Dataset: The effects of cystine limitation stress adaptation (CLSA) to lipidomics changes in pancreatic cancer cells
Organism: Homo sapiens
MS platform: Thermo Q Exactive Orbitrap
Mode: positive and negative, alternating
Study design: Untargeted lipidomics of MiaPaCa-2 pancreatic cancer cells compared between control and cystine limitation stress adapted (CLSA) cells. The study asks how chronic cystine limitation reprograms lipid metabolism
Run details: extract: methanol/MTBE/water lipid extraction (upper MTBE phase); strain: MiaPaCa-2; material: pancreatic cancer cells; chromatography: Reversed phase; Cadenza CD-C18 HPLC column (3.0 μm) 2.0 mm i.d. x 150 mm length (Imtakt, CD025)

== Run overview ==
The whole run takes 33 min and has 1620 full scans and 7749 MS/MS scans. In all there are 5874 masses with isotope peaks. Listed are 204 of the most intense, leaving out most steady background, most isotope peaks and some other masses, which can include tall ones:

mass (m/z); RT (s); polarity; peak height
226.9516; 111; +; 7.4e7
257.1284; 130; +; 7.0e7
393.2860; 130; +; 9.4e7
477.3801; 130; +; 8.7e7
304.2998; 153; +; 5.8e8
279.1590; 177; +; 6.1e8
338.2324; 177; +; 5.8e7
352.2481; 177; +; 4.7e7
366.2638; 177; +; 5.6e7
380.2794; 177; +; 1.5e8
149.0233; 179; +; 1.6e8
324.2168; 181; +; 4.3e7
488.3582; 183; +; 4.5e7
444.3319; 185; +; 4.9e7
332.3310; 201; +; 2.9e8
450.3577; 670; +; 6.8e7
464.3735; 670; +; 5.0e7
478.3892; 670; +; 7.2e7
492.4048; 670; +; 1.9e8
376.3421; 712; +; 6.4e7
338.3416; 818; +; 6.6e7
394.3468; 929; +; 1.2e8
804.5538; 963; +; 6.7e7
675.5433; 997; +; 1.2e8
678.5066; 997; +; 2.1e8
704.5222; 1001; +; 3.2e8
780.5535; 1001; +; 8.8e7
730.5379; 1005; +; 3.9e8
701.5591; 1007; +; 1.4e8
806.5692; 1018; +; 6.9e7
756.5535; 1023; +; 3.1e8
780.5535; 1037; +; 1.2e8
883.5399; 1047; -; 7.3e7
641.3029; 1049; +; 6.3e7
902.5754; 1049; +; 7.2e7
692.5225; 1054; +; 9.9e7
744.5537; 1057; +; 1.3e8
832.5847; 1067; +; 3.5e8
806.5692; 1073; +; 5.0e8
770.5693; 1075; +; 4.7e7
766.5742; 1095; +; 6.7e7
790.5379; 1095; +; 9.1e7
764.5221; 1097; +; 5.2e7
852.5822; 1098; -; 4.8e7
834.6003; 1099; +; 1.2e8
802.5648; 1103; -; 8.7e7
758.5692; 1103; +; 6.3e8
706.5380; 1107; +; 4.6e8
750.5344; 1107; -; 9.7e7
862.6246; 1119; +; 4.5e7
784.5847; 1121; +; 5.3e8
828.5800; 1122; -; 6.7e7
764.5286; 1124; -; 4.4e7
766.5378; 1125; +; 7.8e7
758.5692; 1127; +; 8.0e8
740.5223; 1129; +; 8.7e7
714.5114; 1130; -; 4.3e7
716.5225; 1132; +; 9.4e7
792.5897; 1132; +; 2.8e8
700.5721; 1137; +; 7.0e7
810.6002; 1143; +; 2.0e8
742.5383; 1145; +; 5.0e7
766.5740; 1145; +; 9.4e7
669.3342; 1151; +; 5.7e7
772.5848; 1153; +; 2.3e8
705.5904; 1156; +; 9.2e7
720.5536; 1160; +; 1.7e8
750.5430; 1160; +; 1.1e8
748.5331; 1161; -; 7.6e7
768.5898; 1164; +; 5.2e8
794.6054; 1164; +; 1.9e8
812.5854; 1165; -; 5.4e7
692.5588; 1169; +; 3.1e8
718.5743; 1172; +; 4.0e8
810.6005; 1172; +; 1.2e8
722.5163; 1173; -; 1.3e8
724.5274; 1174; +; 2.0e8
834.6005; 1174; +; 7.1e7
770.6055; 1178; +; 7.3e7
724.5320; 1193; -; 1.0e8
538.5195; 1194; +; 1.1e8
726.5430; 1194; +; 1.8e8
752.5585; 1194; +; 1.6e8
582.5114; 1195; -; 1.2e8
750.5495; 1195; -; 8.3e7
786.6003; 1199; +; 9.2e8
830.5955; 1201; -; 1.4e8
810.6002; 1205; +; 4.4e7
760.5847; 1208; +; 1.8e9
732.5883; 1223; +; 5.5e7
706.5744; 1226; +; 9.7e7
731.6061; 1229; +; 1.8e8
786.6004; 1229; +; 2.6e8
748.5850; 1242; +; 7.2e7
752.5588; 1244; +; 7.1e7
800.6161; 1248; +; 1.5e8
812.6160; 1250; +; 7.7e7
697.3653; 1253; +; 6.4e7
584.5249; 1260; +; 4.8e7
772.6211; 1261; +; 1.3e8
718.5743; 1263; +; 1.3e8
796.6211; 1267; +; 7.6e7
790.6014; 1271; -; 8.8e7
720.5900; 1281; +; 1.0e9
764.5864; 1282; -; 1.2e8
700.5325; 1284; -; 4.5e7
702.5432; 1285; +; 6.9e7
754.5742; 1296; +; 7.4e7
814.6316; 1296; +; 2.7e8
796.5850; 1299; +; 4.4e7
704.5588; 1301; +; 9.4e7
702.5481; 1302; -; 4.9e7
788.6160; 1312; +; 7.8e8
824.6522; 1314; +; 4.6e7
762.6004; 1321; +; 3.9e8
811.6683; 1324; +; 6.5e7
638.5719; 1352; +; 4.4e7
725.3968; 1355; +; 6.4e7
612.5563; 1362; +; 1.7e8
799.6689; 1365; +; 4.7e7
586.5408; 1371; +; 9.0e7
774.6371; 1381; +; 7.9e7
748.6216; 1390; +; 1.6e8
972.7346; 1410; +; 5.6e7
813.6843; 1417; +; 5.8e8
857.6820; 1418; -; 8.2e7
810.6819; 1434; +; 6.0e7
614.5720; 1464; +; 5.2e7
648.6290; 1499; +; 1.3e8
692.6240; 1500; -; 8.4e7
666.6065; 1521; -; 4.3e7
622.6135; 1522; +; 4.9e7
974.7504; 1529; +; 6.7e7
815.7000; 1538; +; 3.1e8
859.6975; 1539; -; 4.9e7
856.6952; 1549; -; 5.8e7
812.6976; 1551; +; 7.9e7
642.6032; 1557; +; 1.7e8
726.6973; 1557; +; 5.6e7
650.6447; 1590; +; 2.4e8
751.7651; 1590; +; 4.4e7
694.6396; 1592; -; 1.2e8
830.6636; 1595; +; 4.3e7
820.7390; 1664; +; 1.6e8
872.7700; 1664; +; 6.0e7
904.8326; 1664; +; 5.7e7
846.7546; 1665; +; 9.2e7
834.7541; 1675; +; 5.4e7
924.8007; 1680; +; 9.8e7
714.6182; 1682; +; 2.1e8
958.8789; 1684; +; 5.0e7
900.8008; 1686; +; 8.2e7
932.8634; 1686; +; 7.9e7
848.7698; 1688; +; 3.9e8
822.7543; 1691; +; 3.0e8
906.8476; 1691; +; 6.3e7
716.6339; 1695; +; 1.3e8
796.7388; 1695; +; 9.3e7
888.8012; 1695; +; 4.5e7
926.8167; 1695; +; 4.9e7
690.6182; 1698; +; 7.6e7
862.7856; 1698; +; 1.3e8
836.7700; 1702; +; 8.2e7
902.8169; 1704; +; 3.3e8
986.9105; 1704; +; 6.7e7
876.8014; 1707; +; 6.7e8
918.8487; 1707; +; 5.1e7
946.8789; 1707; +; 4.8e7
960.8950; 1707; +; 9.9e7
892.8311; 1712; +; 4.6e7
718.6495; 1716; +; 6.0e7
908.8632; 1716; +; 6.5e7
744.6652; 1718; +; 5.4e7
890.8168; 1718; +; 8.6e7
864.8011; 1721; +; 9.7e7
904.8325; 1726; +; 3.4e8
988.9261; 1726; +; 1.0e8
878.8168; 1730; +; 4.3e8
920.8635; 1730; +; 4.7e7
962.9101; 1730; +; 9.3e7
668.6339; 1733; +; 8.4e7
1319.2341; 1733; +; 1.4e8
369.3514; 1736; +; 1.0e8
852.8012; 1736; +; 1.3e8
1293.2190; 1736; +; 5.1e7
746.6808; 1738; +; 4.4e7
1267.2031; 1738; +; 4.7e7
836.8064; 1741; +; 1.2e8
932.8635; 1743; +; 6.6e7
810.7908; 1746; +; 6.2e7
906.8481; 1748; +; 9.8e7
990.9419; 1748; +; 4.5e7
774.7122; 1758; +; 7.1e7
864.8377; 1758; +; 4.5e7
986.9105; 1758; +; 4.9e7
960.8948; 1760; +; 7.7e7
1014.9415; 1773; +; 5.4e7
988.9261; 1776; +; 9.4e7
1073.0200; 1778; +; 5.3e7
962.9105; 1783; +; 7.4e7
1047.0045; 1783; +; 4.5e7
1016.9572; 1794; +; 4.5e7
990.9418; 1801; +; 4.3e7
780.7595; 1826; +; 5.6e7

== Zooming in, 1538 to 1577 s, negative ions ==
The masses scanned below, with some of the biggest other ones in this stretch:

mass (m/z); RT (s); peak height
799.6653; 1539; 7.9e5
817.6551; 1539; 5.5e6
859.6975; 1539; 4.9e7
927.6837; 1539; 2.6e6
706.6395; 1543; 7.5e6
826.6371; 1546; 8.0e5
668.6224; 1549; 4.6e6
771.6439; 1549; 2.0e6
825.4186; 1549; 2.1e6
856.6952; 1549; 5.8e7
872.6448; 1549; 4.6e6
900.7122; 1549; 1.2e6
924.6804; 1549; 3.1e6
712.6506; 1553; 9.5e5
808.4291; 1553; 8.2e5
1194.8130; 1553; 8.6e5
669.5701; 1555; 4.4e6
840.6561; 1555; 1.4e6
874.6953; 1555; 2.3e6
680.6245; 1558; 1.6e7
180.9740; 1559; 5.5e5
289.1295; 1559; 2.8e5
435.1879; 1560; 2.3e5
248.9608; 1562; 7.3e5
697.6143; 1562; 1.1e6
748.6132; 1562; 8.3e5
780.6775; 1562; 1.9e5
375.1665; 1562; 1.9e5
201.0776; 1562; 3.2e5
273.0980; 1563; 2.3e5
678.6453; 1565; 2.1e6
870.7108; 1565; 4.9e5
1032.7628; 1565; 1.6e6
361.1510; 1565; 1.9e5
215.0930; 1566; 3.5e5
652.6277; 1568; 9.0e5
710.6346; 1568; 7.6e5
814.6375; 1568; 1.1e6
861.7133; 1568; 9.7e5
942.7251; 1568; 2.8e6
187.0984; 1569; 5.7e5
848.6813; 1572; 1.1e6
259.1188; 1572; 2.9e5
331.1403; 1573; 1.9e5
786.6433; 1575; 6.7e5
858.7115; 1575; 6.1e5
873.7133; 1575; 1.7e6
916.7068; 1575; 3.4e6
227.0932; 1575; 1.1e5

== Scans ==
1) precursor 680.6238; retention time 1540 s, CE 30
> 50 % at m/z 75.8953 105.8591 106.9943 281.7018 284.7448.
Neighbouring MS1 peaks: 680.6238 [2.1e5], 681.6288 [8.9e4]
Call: Likely inorganic or metal-containing ion. Estimated probability 0.65.

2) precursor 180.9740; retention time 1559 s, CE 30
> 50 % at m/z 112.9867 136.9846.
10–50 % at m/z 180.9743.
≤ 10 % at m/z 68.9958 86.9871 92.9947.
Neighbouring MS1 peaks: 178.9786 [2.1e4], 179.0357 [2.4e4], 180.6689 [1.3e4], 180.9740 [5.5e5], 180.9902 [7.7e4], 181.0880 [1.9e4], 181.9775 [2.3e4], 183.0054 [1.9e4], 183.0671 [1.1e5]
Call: Likely inorganic or metal-containing ion. Estimated probability 0.80.

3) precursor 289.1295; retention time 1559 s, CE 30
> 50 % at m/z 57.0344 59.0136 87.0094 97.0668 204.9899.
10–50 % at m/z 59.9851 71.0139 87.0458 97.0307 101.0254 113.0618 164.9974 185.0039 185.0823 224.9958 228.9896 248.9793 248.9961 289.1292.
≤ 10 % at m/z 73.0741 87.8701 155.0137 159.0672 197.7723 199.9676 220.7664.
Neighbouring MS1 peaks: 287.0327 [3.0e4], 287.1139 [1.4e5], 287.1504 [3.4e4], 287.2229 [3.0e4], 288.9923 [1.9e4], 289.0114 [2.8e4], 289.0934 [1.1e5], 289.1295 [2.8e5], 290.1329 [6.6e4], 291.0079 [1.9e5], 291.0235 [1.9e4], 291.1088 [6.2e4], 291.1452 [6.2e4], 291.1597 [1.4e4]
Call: Tentative composition C13H21O7-. This scan alone may not settle the call. Estimated probability 0.71.
Peak assignments: 57.0344: C3H5O- | 59.0136: C2H3O2- | 71.0139: C3H3O2- | 87.0094: C3H3O3- | 87.0458: C4H7O2- | 97.0668: C6H9O- | 101.0254: C4H5O3- | 113.0618: C6H9O2- | 159.0672: C7H11O4- | 185.0823: C9H13O4- | 289.1292: C13H21O7- precursor

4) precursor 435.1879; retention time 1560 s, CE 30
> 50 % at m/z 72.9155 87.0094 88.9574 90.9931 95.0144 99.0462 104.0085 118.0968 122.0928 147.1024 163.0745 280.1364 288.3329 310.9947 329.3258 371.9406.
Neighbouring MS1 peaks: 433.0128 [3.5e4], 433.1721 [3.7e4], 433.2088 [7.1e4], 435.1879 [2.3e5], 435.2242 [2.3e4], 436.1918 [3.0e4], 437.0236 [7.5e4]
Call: Tentative composition C19H31O11-. This ion alone may not settle the call. Much of the strong signal is not assigned to this ion.

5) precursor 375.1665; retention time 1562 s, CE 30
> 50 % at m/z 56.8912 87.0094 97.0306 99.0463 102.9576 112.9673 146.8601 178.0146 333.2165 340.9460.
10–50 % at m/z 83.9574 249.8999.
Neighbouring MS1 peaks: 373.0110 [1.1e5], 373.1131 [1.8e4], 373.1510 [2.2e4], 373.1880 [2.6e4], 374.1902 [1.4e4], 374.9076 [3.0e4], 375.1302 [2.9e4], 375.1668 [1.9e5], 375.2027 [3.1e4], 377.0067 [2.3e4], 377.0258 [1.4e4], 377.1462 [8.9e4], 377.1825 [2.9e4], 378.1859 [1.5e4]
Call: Tentative composition C17H27O9-. This scan alone may not settle the call. Much of the strong signal is not assigned to this ion.

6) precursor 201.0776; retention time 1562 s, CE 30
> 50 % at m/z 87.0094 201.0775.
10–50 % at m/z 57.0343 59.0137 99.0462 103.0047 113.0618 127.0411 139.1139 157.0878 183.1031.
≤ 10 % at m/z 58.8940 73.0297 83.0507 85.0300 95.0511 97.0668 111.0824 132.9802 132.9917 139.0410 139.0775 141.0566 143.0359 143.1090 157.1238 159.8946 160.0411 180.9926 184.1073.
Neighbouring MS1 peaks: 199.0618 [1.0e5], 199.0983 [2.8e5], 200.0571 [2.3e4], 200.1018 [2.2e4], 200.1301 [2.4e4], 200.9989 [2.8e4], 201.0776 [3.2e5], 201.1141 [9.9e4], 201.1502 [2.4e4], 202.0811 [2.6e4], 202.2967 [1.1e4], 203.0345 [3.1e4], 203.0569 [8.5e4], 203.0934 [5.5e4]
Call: Tentative composition C9H13O5-. Estimated probability 0.85.
Peak assignments: 57.0343: C3H5O- | 59.0137: C2H3O2- | 83.0507: C5H7O- | 85.0300: C4H5O2- | 87.0094: C3H3O3- | 97.0668: C6H9O- | 103.0047: C3H3O4- (loss of C6H10O) | 111.0824: C7H11O- (loss of C2H2O4) | 113.0618: C6H9O2- (loss of C3H4O3) | 127.0411: C6H7O3- (loss of C3H6O2) | 139.0775: C8H11O2- (loss of CH2O3) | 143.0359: C6H7O4- (loss of C3H6O) | 157.0878: C8H13O3- (loss of CO2) | 201.0775: C9H13O5- precursor

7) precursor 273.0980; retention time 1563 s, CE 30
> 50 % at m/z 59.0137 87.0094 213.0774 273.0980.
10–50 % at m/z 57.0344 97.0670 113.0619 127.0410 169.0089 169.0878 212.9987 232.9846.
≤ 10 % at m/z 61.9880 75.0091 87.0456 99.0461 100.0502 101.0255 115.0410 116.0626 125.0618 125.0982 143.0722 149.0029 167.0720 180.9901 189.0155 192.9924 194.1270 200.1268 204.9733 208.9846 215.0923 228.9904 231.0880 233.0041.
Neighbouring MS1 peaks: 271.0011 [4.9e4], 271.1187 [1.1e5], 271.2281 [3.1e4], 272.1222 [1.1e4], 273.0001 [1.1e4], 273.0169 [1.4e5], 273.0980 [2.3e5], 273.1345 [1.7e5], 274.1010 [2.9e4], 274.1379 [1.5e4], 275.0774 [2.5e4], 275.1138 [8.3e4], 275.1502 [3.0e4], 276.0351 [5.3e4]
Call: The ion is C12H17O7-. This scan alone may not settle the call. Estimated probability 0.97. The spectrum may be mixed.
Peak assignments: 57.0344: C3H5O- | 59.0137: C2H3O2- | 87.0094: C3H3O3- | 87.0456: C4H7O2- | 99.0461: C5H7O2- | 115.0410: C5H7O3- | 125.0618: C7H9O2- | 125.0982: C8H13O- | 127.0410: C6H7O3- | 143.0722: C7H11O3- | 169.0878: C9H13O3- | 213.0774: C10H13O5- (loss of C2H4O2) | 231.0880: C10H15O6- (loss of C2H2O) | 273.0980: C12H17O7- precursor

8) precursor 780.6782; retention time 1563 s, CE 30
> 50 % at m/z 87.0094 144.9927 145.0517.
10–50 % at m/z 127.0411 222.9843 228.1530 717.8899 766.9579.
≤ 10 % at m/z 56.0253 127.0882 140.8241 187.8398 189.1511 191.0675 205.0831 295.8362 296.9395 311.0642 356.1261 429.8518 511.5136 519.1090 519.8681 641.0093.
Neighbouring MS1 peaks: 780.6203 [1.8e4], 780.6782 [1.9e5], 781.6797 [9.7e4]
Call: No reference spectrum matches. No formula scored well. Small ions: 127.0882 C6H11N2O-, 87.0094 C3H3O3-.

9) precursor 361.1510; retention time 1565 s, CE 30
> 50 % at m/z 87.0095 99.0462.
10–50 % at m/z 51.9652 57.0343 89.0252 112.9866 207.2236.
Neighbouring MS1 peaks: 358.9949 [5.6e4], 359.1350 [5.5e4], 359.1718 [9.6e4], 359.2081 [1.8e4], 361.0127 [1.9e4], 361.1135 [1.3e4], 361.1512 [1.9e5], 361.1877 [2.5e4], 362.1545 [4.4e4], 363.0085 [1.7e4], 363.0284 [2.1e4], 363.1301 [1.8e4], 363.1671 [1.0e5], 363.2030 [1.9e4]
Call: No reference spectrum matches. No formula scored well. Small ions: 89.0252 C3H5O3-, 87.0095 C3H3O3-, 57.0343 C3H5O-. Often a marker: 89.0252 (lactate); isomers are possible.

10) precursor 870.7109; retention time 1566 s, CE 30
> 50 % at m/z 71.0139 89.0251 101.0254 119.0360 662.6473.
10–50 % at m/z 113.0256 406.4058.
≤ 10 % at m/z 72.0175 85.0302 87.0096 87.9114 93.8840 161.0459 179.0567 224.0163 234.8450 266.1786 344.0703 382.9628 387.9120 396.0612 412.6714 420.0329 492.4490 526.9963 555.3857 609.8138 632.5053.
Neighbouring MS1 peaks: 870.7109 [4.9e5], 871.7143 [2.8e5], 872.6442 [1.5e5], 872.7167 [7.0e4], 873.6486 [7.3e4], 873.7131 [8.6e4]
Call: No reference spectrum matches. No formula scored well. Small ions: 89.0251 C3H5O3-, 85.0302 C4H5O2-, 71.0139 C3H3O2-. Often a marker: 89.0251 (lactate); isomers are possible.

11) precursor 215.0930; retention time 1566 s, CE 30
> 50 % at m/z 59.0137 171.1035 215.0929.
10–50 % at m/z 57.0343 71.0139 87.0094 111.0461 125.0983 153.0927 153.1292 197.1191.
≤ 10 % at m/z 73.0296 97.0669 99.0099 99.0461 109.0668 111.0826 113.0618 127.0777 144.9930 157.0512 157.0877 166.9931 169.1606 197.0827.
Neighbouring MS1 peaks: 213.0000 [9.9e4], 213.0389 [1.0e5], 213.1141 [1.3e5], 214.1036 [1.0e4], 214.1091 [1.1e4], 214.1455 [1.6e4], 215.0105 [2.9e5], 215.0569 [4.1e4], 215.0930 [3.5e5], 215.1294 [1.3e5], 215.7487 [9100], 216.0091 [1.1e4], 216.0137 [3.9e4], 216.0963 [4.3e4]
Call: Tentative composition C10H15O5-. Estimated probability 0.84. The spectrum may be mixed.
Peak assignments: 57.0343: C3H5O- | 59.0137: C2H3O2- | 71.0139: C3H3O2- | 73.0296: C3H5O2- | 87.0094: C3H3O3- | 97.0669: C6H9O- | 99.0461: C5H7O2- | 109.0668: C7H9O- | 111.0461: C6H7O2- | 111.0826: C7H11O- | 113.0618: C6H9O2- | 125.0983: C8H13O- (loss of C2H2O4) | 153.0927: C9H13O2- (loss of CH2O3) | 157.0512: C7H9O4- (loss of C3H6O) | 157.0877: C8H13O3- (loss of C2H2O2) | 171.1035: C9H15O3- (loss of CO2) | 197.0827: C10H13O4- (loss of H2O) | 215.0929: C10H15O5- precursor

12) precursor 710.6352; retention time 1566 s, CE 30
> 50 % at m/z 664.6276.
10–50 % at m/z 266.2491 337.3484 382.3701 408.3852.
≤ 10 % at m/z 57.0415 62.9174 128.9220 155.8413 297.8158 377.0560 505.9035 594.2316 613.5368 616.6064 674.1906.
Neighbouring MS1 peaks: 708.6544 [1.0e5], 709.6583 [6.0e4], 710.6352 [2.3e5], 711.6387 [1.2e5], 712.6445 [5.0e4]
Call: The ion is C43H84NO6-. Estimated probability 1.00.
Peak assignments: 266.2491: C17H32NO- | 337.3484: C23H45O- | 382.3701: C24H48NO2- | 408.3852: C26H50NO2- | 616.6064: C41H78NO2- (loss of C2H6O4) | 664.6276: C42H82NO4- (loss of CH2O2)

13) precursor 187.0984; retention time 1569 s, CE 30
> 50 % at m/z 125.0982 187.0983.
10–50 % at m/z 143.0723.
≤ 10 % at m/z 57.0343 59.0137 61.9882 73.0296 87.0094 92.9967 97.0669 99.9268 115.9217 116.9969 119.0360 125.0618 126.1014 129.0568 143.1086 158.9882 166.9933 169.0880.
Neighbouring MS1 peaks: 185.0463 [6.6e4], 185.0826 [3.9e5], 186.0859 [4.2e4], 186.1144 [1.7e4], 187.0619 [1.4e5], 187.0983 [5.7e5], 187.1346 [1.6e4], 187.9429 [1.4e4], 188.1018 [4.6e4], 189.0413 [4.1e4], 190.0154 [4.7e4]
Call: Tentative composition C9H15O4-. This spectrum alone may not be enough to confirm it. Estimated probability 0.60.
Peak assignments: 59.0137: C2H3O2- | 87.0094: C3H3O3- | 119.0360: C4H7O4- (loss of C5H8) | 125.0618: C7H9O2- (loss of C2H6O2) | 125.0982: C8H13O- (loss of CH2O3) | 143.0723: C7H11O3- (loss of C2H4O) | 187.0983: C9H15O4- precursor

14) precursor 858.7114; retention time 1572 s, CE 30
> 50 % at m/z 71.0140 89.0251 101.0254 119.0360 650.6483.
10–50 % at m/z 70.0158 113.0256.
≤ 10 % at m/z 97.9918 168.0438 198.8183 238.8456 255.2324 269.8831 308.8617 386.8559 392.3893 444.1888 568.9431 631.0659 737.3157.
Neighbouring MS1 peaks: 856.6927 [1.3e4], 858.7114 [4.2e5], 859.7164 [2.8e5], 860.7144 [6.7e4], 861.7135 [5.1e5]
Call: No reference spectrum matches. No formula scored well. Small ions: 89.0251 C3H5O3-, 71.0140 C3H3O2-. Often a marker: 89.0251 (lactate); isomers are possible.

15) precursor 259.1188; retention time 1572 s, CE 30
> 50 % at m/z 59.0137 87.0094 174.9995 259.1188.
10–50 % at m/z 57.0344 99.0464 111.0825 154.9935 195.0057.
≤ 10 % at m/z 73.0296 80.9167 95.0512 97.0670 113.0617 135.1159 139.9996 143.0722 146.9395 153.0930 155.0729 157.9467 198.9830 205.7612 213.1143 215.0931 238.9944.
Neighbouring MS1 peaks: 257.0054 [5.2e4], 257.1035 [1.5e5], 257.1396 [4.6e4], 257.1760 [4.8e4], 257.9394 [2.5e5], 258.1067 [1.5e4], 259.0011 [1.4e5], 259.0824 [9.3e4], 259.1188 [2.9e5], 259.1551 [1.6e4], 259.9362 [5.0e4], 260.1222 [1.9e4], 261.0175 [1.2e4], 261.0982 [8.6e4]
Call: Tentative composition C12H19O6-. Estimated probability 0.82.
Peak assignments: 57.0344: C3H5O- | 59.0137: C2H3O2- | 87.0094: C3H3O3- | 95.0512: C6H7O- | 111.0825: C7H11O- | 113.0617: C6H9O2- | 143.0722: C7H11O3- | 213.1143: C11H17O4- (loss of CH2O2) | 259.1188: C12H19O6- precursor

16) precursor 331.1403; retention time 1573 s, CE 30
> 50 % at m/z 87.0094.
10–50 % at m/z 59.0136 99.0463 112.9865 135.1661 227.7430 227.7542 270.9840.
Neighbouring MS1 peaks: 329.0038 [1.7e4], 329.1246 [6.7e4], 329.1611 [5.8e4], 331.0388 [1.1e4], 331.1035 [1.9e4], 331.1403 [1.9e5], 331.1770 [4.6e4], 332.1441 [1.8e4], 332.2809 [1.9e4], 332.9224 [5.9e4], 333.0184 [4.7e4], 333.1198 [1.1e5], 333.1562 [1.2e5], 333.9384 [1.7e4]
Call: Tentative composition C15H23O8-.

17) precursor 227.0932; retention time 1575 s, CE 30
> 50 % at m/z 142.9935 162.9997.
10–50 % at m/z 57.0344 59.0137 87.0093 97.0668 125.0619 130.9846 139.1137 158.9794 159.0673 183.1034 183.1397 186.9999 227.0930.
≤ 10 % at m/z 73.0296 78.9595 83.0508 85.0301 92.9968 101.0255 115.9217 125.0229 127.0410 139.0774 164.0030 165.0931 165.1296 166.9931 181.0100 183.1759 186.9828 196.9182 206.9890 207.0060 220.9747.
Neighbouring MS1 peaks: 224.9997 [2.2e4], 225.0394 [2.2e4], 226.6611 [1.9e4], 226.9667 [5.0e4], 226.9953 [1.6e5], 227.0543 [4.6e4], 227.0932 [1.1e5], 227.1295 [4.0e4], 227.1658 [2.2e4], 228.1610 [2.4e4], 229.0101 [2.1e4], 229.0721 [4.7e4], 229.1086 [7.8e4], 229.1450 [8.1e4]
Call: Tentative composition C11H15O5-. This spectrum alone may not be enough to confirm it. Much of the strong signal is not assigned to this ion. The spectrum may be mixed.

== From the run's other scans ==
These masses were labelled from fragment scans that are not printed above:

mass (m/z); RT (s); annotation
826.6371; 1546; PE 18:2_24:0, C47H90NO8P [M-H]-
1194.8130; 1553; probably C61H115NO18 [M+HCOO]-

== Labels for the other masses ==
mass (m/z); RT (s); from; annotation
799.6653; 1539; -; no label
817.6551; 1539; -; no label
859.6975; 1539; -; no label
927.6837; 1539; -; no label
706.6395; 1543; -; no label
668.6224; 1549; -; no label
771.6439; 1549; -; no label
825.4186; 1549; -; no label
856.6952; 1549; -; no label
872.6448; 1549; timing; probably [M+HCOO]- of the molecule that gives 826.6371 (PE 18:2_24:0)
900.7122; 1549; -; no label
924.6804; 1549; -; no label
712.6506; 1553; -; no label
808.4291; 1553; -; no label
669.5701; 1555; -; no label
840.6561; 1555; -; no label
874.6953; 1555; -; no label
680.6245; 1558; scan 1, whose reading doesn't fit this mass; no label
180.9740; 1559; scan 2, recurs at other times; probably an inorganic or metal-containing ion (perhaps background, or a peak's tail)
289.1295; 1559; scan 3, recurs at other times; tentatively C13H21O7- (perhaps background, or a peak's tail)
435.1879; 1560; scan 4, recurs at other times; tentatively C19H31O11- (the spectrum may be mixed) (perhaps background, or a peak's tail)
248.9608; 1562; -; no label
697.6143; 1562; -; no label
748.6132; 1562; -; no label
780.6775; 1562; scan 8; no label
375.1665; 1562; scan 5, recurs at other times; tentatively C17H27O9- (the spectrum may be mixed) (perhaps background, or a peak's tail)
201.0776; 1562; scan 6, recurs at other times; tentatively C9H13O5- (perhaps background, or a peak's tail)
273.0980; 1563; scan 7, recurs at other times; probably C12H17O7- (the spectrum may be mixed) (perhaps background, or a peak's tail)
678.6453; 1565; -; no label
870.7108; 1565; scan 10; no label
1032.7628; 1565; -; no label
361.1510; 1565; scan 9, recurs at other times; no label (perhaps background, or a peak's tail)
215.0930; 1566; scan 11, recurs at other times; tentatively C10H15O5- (the spectrum may be mixed) (perhaps background, or a peak's tail)
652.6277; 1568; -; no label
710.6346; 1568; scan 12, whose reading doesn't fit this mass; no label
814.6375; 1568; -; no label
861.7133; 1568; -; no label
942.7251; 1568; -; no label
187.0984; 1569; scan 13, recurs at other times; tentatively C9H15O4- (perhaps background, or a peak's tail)
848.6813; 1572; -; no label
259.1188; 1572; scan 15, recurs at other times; tentatively C12H19O6- (perhaps background, or a peak's tail)
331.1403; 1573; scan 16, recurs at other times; tentatively C15H23O8- (perhaps background, or a peak's tail)
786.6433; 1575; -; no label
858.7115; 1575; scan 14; no label
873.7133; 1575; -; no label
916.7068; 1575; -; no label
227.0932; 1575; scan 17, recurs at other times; tentatively C11H15O5- (the spectrum may be mixed) (perhaps background, or a peak's tail)

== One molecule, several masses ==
- At 1546 s, 2 masses probably come from one molecule, PE 18:2_24:0 (C47H90NO8P): 826.6371 [M-H]- and 872.6448 [M+HCOO]-.